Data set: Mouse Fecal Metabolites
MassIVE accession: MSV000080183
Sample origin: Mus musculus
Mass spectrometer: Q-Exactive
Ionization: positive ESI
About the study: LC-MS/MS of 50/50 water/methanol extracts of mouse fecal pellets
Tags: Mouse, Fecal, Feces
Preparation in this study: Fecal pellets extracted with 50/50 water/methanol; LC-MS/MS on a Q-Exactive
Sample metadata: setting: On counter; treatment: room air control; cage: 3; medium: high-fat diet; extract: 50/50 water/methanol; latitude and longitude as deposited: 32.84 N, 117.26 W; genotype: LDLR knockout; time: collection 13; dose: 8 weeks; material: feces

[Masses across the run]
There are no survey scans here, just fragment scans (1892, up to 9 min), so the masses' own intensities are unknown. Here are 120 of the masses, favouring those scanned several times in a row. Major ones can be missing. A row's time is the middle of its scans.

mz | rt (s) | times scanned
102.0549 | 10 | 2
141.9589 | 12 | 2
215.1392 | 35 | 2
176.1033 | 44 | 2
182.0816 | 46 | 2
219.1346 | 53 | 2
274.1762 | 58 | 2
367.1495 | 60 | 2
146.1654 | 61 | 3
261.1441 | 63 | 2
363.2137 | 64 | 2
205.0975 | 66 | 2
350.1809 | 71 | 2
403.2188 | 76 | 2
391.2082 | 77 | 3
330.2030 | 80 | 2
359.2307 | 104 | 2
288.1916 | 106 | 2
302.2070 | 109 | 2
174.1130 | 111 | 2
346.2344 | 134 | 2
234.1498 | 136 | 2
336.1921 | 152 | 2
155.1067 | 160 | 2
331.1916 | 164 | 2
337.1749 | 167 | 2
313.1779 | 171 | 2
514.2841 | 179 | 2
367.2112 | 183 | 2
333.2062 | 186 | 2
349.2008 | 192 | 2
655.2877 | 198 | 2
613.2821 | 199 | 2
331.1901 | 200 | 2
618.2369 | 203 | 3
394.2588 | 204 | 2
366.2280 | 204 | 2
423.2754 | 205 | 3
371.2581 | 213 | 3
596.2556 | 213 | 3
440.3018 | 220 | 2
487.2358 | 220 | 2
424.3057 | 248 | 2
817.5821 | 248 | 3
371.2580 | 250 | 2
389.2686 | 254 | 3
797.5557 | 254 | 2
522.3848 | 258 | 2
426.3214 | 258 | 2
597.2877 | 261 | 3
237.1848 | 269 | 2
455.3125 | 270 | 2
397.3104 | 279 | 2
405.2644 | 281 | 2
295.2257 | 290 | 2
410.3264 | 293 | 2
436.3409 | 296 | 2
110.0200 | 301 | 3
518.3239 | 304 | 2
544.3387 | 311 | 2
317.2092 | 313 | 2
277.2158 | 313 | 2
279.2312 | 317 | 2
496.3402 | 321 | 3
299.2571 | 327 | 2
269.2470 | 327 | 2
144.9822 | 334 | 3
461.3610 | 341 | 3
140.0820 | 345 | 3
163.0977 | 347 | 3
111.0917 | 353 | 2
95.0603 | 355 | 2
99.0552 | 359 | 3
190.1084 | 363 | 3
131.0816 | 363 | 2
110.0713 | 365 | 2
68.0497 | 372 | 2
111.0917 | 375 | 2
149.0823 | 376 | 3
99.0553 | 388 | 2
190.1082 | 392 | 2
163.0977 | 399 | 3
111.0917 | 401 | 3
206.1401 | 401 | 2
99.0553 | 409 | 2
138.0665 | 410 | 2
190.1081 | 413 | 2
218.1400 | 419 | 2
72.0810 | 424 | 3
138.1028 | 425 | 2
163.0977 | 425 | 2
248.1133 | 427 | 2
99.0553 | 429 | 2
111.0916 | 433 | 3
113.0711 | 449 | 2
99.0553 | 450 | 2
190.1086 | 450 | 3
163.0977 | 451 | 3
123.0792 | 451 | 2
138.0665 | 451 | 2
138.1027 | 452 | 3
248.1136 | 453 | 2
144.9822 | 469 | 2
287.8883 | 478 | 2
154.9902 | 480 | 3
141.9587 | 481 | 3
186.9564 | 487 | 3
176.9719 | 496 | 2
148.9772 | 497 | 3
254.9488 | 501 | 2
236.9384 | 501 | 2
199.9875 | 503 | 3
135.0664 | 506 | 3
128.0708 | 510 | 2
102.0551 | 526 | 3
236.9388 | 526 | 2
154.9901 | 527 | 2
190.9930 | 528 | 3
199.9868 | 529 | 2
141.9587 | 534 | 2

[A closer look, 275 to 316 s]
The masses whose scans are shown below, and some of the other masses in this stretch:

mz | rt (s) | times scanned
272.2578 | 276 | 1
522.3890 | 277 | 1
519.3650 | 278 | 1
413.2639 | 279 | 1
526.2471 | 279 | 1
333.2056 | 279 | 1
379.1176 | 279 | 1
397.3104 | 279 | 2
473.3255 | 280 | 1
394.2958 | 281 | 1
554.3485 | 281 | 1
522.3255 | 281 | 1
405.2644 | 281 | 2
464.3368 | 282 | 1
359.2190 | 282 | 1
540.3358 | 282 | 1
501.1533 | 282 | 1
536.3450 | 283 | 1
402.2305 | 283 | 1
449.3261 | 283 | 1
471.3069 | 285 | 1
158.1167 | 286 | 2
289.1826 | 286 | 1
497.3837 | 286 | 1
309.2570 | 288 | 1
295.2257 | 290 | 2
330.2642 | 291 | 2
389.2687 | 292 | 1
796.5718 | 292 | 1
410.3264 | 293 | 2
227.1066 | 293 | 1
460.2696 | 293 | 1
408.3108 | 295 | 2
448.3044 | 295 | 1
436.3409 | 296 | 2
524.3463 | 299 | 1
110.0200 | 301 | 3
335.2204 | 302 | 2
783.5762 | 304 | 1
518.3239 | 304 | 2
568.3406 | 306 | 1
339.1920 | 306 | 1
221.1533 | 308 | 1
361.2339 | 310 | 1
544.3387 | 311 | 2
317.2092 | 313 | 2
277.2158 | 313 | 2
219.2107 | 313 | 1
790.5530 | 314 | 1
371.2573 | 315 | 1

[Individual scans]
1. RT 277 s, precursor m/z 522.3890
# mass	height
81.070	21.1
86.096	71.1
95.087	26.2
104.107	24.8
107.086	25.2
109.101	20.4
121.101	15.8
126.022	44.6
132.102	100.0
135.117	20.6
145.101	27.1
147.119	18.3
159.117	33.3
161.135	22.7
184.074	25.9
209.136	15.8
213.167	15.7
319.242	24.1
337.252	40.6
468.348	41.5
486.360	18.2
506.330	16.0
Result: Tentative formulas, best first: C27H57NO6P+ 0.29. Small ions: 159.117 C12H15+, 145.101 C11H13+, 135.117 C10H15+, 121.101 C9H13+, 109.101 C8H13+, 107.086 C8H11+, 104.107 C5H14NO+, 95.087 C7H11+, 86.096 C5H12N+, 81.070 C6H9+. Commonly read as 104.107 (choline), though other structures fit.

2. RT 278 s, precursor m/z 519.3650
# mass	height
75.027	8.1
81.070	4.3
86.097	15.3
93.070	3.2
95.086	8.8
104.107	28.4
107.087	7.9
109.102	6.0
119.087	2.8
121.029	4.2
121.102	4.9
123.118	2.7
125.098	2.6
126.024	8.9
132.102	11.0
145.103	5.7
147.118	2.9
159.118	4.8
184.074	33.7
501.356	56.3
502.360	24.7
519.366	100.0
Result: Neutral losses: H2O to 501.356. Small ions: 132.102 C6H14NO2+, 121.102 C9H13+, 109.102 C8H13+, 107.087 C8H11+, 104.107 C5H14NO+, 95.086 C7H11+, 93.070 C7H9+, 86.097 C5H12N+, 81.070 C6H9+. Commonly read as 104.107 (choline), though other structures fit.

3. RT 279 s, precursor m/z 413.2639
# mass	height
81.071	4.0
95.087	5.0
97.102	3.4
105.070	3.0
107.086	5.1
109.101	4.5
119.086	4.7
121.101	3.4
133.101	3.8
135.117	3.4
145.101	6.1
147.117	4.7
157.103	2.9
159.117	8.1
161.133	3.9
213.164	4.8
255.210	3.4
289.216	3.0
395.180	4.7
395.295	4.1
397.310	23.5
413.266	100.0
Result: Small ions: 161.133 C12H17+, 159.117 C12H15+, 147.117 C11H15+, 145.101 C11H13+, 135.117 C10H15+, 133.101 C10H13+, 121.101 C9H13+, 119.086 C9H11+, 109.101 C8H13+, 107.086 C8H11+, 105.070 C8H9+, 97.102 C7H13+, 95.087 C7H11+, 81.071 C6H9+.

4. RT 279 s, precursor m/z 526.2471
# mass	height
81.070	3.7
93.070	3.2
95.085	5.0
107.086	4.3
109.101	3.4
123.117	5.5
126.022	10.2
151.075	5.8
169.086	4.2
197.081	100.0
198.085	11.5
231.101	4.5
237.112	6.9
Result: Small ions: 123.117 C9H15+, 95.085 C7H11+.

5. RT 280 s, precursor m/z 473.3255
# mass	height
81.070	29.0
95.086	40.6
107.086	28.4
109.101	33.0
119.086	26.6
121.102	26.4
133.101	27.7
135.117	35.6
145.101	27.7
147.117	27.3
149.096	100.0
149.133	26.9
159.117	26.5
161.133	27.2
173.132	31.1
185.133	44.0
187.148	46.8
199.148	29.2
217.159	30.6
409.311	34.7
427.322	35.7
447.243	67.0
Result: Ion C29H45O5+, likely [M+H]+ of C29H44O5; structure open. Estimated probability 0.85.
Peak assignments: 81.070 C6H9+ | 95.086 C7H11+ | 107.086 C8H11+ | 109.101 C8H13+ | 119.086 C9H11+ | 121.102 C9H13+ | 133.101 C10H13+ | 135.117 C10H15+ | 145.101 C11H13+ | 147.117 C11H15+ | 149.096 C10H13O+ | 149.133 C11H17+ | 159.117 C12H15+ | 161.133 C12H17+ | 173.132 C13H17+ | 185.133 C14H17+ | 187.148 C14H19+ | 199.148 C15H19+ | 217.159 C15H21O+ | 409.311 C28H41O2+ (loss of CH2O2 + H2O) | 427.322 C28H43O3+ (loss of CH2O2)

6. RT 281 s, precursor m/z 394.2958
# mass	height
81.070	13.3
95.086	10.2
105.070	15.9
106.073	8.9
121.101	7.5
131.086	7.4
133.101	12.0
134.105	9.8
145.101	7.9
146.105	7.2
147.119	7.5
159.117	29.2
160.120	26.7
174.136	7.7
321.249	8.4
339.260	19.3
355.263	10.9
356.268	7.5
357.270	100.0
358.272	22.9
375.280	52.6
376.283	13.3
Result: Tentative composition C23H40NO4+. A better scan would help confirm this.

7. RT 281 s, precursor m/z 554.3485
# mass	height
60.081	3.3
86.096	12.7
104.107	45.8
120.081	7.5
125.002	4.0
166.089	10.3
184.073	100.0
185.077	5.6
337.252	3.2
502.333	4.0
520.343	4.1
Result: Ion C26H53NO9P+, likely [M+H]+ of C26H52NO9P; structure open. Estimated probability 0.93. Likely class: Glycerophospholipids.
Possible structures for C26H52NO9P [M+H]+ (probability): CC(=O)OC(COCCCCCCCCCCCCCCCC(=O)O)COP(=O)([O-])OCC[N+](C)(C)C: 0.23 | other: 0.77
Peak assignments: 86.096 C5H12N+ | 104.107 C5H14NO+ | 120.081 C8H10N+ | 184.073 C5H15NO4P+

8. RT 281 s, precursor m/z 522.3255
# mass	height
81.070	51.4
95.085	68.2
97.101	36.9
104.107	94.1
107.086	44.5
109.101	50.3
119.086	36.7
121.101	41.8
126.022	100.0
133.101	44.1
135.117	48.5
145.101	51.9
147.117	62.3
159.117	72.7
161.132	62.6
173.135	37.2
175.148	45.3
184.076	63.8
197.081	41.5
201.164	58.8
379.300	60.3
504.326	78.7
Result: Small ions: 161.132 C12H17+, 159.117 C12H15+, 147.117 C11H15+, 145.101 C11H13+, 135.117 C10H15+, 133.101 C10H13+, 121.101 C9H13+, 119.086 C9H11+, 109.101 C8H13+, 107.086 C8H11+, 104.107 C5H14NO+, 97.101 C7H13+, 95.085 C7H11+, 81.070 C6H9+. Commonly read as 104.107 (choline), though other structures fit.

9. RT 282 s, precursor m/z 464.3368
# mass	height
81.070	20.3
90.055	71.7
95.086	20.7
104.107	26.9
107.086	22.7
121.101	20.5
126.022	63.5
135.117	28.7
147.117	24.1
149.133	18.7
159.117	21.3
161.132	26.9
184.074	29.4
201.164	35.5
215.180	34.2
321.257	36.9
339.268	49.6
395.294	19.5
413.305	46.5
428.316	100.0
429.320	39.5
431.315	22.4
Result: [M+H]+ of C27H45NO5; a weak lead is Ala-DCA, CC(NC(=O)CCC(C)C1CCC2C3CCC4CC(O)CCC4(C)C3CC(O)C12C)C(=O)O or something close to it. Estimated probability 0.67.
Peak assignments: 81.070 C6H9+ | 90.055 C3H8NO2+ | 95.086 C7H11+ | 104.107 C5H14NO+ | 107.086 C8H11+ | 121.101 C9H13+ | 135.117 C10H15+ | 147.117 C11H15+ | 149.133 C11H17+ | 159.117 C12H15+ | 161.132 C12H17+ | 201.164 C15H21+ | 215.180 C16H23+ | 321.257 C24H33+ | 339.268 C24H35O+ | 428.316 C27H42NO3+ (loss of 2 H2O)

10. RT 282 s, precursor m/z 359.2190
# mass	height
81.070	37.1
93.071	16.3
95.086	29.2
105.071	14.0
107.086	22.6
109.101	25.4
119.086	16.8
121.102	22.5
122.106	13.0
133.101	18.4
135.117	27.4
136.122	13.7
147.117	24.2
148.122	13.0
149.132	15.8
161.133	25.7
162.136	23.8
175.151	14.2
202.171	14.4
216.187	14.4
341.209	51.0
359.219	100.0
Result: Tentative composition C20H32NaO4+. Estimated probability 0.84.
Possible structures for C20H32O4 [M+Na]+ (probability): Prostaglandin A1, CCCCCC(O)C=CC1C=CC(=O)C1CCCCCCC(=O)O: 0.07 | PGB1, CCCCCC(O)C=CC1=C(CCCCCCC(=O)O)C(=O)CC1: 0.04 | other: 0.89
Peak assignments: 81.070 C6H9+ | 93.071 C7H9+ | 95.086 C7H11+ | 107.086 C8H11+ | 109.101 C8H13+ | 119.086 C9H11+ | 121.102 C9H13+ | 133.101 C10H13+ | 135.117 C10H15+ | 147.117 C11H15+ | 149.132 C11H17+ | 161.133 C12H17+ (loss of C8H15NaO4) | 216.187 C16H24+• | 341.209 C20H30NaO3+ (loss of H2O) | 359.219 precursor

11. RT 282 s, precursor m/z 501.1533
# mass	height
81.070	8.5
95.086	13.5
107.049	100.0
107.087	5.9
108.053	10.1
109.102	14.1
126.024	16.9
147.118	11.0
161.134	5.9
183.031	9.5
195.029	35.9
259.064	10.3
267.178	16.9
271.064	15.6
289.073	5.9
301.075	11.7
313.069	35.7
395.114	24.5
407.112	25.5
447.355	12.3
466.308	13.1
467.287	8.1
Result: Ion C29H25O8+, likely [M+H]+ of C29H24O8; structure open. A better scan would help confirm this. Estimated probability 0.87.
Possible structures for C29H24O8 [M+H]+ (probability): gericudranin D, O=C1c2c(O)c(Cc3ccc(O)cc3)c(O)c(Cc3ccc(O)cc3)c2OC(c2ccc(O)cc2)C1O: 0.11 | other: 0.89
Peak assignments: 81.070 C6H9+ | 95.086 C7H11+ | 107.049 C7H7O+ | 107.087 C8H11+ | 195.029 C9H7O5+ | 289.073 C15H13O6+ | 313.069 C17H13O6+ (loss of C12H12O2) | 395.114 C22H19O7+ (loss of C7H6O) | 407.112 C23H19O7+ (loss of C6H6O)

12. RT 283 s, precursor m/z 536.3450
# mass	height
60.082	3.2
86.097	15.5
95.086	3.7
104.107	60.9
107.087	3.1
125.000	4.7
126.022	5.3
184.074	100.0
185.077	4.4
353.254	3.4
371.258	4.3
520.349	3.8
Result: Small ions: 104.107 C5H14NO+, 86.097 C5H12N+. Commonly read as 104.107 (choline), though other structures fit.

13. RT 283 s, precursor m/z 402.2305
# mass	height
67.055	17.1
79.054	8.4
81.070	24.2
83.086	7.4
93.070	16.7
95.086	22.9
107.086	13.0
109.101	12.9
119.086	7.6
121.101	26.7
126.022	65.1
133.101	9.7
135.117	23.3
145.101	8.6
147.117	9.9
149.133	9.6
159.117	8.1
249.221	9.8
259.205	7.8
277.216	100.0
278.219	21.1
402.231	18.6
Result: A weak lead: FA 18:3;O amide of taurine, C20H35NO5S, [M+H]+. Estimated probability 0.62.
Peak assignments: 67.055 C5H7+ | 79.054 C6H7+ | 81.070 C6H9+ | 83.086 C6H11+ | 93.070 C7H9+ | 95.086 C7H11+ | 107.086 C8H11+ | 109.101 C8H13+ | 119.086 C9H11+ | 121.101 C9H13+ | 126.022 C2H8NO3S+ | 133.101 C10H13+ | 135.117 C10H15+ | 145.101 C11H13+ | 147.117 C11H15+ | 149.133 C11H17+ | 159.117 C12H15+ | 249.221 C17H29O+ (loss of C3H7NO4S) | 259.205 C18H27O+ | 277.216 C18H29O2+ (loss of C2H7NO3S) | 402.231 precursor

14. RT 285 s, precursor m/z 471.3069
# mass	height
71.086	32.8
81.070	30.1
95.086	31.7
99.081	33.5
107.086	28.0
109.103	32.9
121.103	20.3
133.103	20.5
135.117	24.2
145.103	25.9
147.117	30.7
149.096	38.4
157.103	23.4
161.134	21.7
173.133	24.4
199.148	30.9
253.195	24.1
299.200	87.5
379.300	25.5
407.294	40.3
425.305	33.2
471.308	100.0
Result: Tentative composition C29H43O5+. A better scan would help confirm this. Estimated probability 0.76.
Peak assignments: 71.086 C5H11+ | 81.070 C6H9+ | 95.086 C7H11+ | 99.081 C6H11O+ | 107.086 C8H11+ | 135.117 C10H15+ | 147.117 C11H15+ | 149.096 C10H13O+ | 173.133 C13H17+ | 199.148 C15H19+ | 253.195 C19H25+ | 299.200 C20H27O2+ (loss of C9H16O3) | 379.300 C27H39O+ (loss of C2H4O4) | 407.294 C28H39O2+ (loss of CH2O2 + H2O) | 425.305 C28H41O3+ (loss of CH2O2) | 471.308 precursor

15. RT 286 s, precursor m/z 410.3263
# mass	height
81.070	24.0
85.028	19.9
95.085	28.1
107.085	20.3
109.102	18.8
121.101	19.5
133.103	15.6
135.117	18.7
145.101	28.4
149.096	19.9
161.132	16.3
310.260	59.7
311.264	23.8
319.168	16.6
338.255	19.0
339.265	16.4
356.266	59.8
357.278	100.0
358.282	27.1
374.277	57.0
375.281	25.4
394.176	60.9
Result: Ion C24H44NO4+, likely [M+NH4]+ of C24H40O4; structure open. Some main peaks are unassigned, so the spectrum may be mixed.

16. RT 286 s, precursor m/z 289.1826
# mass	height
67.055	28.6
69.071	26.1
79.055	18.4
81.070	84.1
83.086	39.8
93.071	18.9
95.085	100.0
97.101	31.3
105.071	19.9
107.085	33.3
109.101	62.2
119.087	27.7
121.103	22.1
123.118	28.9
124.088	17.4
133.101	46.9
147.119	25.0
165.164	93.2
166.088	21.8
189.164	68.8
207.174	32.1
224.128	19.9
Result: Tentative formulas, best first: C15H29O3S+ 0.40. Small ions: 165.164 C12H21+, 109.101 C8H13+, 97.101 C7H13+, 95.085 C7H11+, 93.071 C7H9+, 83.086 C6H11+, 81.070 C6H9+, 79.055 C6H7+, 69.071 C5H9+, 67.055 C5H7+.

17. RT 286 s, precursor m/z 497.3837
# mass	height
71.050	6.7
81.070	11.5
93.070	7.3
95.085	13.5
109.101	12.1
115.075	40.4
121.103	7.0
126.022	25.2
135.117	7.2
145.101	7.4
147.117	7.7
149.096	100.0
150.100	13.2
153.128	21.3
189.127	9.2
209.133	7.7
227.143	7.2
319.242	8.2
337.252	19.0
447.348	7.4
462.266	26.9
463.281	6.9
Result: Small ions: 147.117 C11H15+, 145.101 C11H13+, 135.117 C10H15+, 109.101 C8H13+, 95.085 C7H11+, 93.070 C7H9+, 81.070 C6H9+, 71.050 C4H7O+.

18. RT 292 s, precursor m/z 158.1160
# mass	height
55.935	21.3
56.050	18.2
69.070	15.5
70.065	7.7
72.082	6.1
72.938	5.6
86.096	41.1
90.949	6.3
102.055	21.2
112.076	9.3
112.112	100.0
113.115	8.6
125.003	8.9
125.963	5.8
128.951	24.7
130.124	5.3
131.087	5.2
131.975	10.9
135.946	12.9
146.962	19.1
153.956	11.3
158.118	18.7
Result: Small ions: 112.112 C7H14N+, 112.076 C6H10NO+, 102.055 C4H8NO2+, 86.096 C5H12N+, 70.065 C4H8N+, 69.070 C5H9+. Commonly read as 86.096 (leucine or isoleucine immonium), though other structures fit.

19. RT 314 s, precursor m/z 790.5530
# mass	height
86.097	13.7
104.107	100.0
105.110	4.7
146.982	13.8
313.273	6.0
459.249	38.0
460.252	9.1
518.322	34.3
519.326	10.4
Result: Small ions: 104.107 C5H14NO+, 86.097 C5H12N+. Commonly read as 104.107 (choline), though other structures fit.

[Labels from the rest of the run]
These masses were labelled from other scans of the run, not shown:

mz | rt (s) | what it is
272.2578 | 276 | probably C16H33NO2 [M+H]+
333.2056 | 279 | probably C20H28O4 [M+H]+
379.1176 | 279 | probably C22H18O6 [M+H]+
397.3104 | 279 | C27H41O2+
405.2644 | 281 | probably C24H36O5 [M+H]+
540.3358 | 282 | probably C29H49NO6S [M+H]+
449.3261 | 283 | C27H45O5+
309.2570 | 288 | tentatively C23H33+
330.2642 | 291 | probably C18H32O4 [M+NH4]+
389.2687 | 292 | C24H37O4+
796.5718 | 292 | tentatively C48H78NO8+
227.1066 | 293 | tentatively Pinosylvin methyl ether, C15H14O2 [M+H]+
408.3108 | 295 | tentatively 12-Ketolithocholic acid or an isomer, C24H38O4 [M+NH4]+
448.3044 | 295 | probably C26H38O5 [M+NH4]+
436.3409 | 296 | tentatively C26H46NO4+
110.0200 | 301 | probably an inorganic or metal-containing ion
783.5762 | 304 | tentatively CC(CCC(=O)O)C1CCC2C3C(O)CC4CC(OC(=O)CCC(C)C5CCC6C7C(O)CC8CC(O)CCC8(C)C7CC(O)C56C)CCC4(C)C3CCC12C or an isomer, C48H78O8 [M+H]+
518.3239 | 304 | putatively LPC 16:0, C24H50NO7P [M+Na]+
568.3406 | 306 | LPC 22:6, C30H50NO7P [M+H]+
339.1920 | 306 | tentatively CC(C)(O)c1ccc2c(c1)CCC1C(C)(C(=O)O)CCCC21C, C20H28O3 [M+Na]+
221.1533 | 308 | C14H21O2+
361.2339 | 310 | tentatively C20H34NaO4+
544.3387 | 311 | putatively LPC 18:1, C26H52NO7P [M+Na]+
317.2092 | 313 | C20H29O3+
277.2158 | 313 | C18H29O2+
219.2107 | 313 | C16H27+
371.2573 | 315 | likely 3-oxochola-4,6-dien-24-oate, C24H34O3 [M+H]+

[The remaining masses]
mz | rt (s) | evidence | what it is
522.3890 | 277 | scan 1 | not assigned
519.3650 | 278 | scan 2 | not assigned
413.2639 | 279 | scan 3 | not assigned
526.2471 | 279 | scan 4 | not assigned
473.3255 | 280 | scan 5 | probably C29H44O5 [M+H]+
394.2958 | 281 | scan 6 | tentatively C23H40NO4+
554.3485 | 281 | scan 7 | probably C26H52NO9P [M+H]+
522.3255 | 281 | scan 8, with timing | probably [M+H-H2O]+ of the molecule that gives 540.3358 (C29H49NO6S)
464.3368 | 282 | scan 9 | tentatively Ala-DCA or an isomer, C27H45NO5 [M+H]+
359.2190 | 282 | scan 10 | tentatively C20H32NaO4+
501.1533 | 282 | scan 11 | probably C29H24O8 [M+H]+
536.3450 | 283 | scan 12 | not assigned
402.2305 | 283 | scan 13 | tentatively FA 18:3;O amide of taurine, C20H35NO5S [M+H]+
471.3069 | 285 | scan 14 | tentatively C29H43O5+
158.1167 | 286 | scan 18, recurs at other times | not assigned (perhaps background, or a peak's tail)
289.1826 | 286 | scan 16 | not assigned
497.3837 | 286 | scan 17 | not assigned
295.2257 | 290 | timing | probably [M+H-H2O]+ of the molecule that gives 330.2642 (C18H32O4)
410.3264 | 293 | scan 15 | probably C24H40O4 [M+NH4]+ (the spectrum may be mixed)
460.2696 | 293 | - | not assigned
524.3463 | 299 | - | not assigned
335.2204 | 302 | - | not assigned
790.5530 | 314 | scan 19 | not assigned

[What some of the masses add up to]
- At 282 s, 2 masses probably come from one molecule, C29H49NO6S: 540.3358 [M+H]+ and 522.3255 [M+H-H2O]+.
- At 291 s, 2 masses probably come from one molecule, C18H32O4: 330.2642 [M+NH4]+ and 295.2257 [M+H-H2O]+.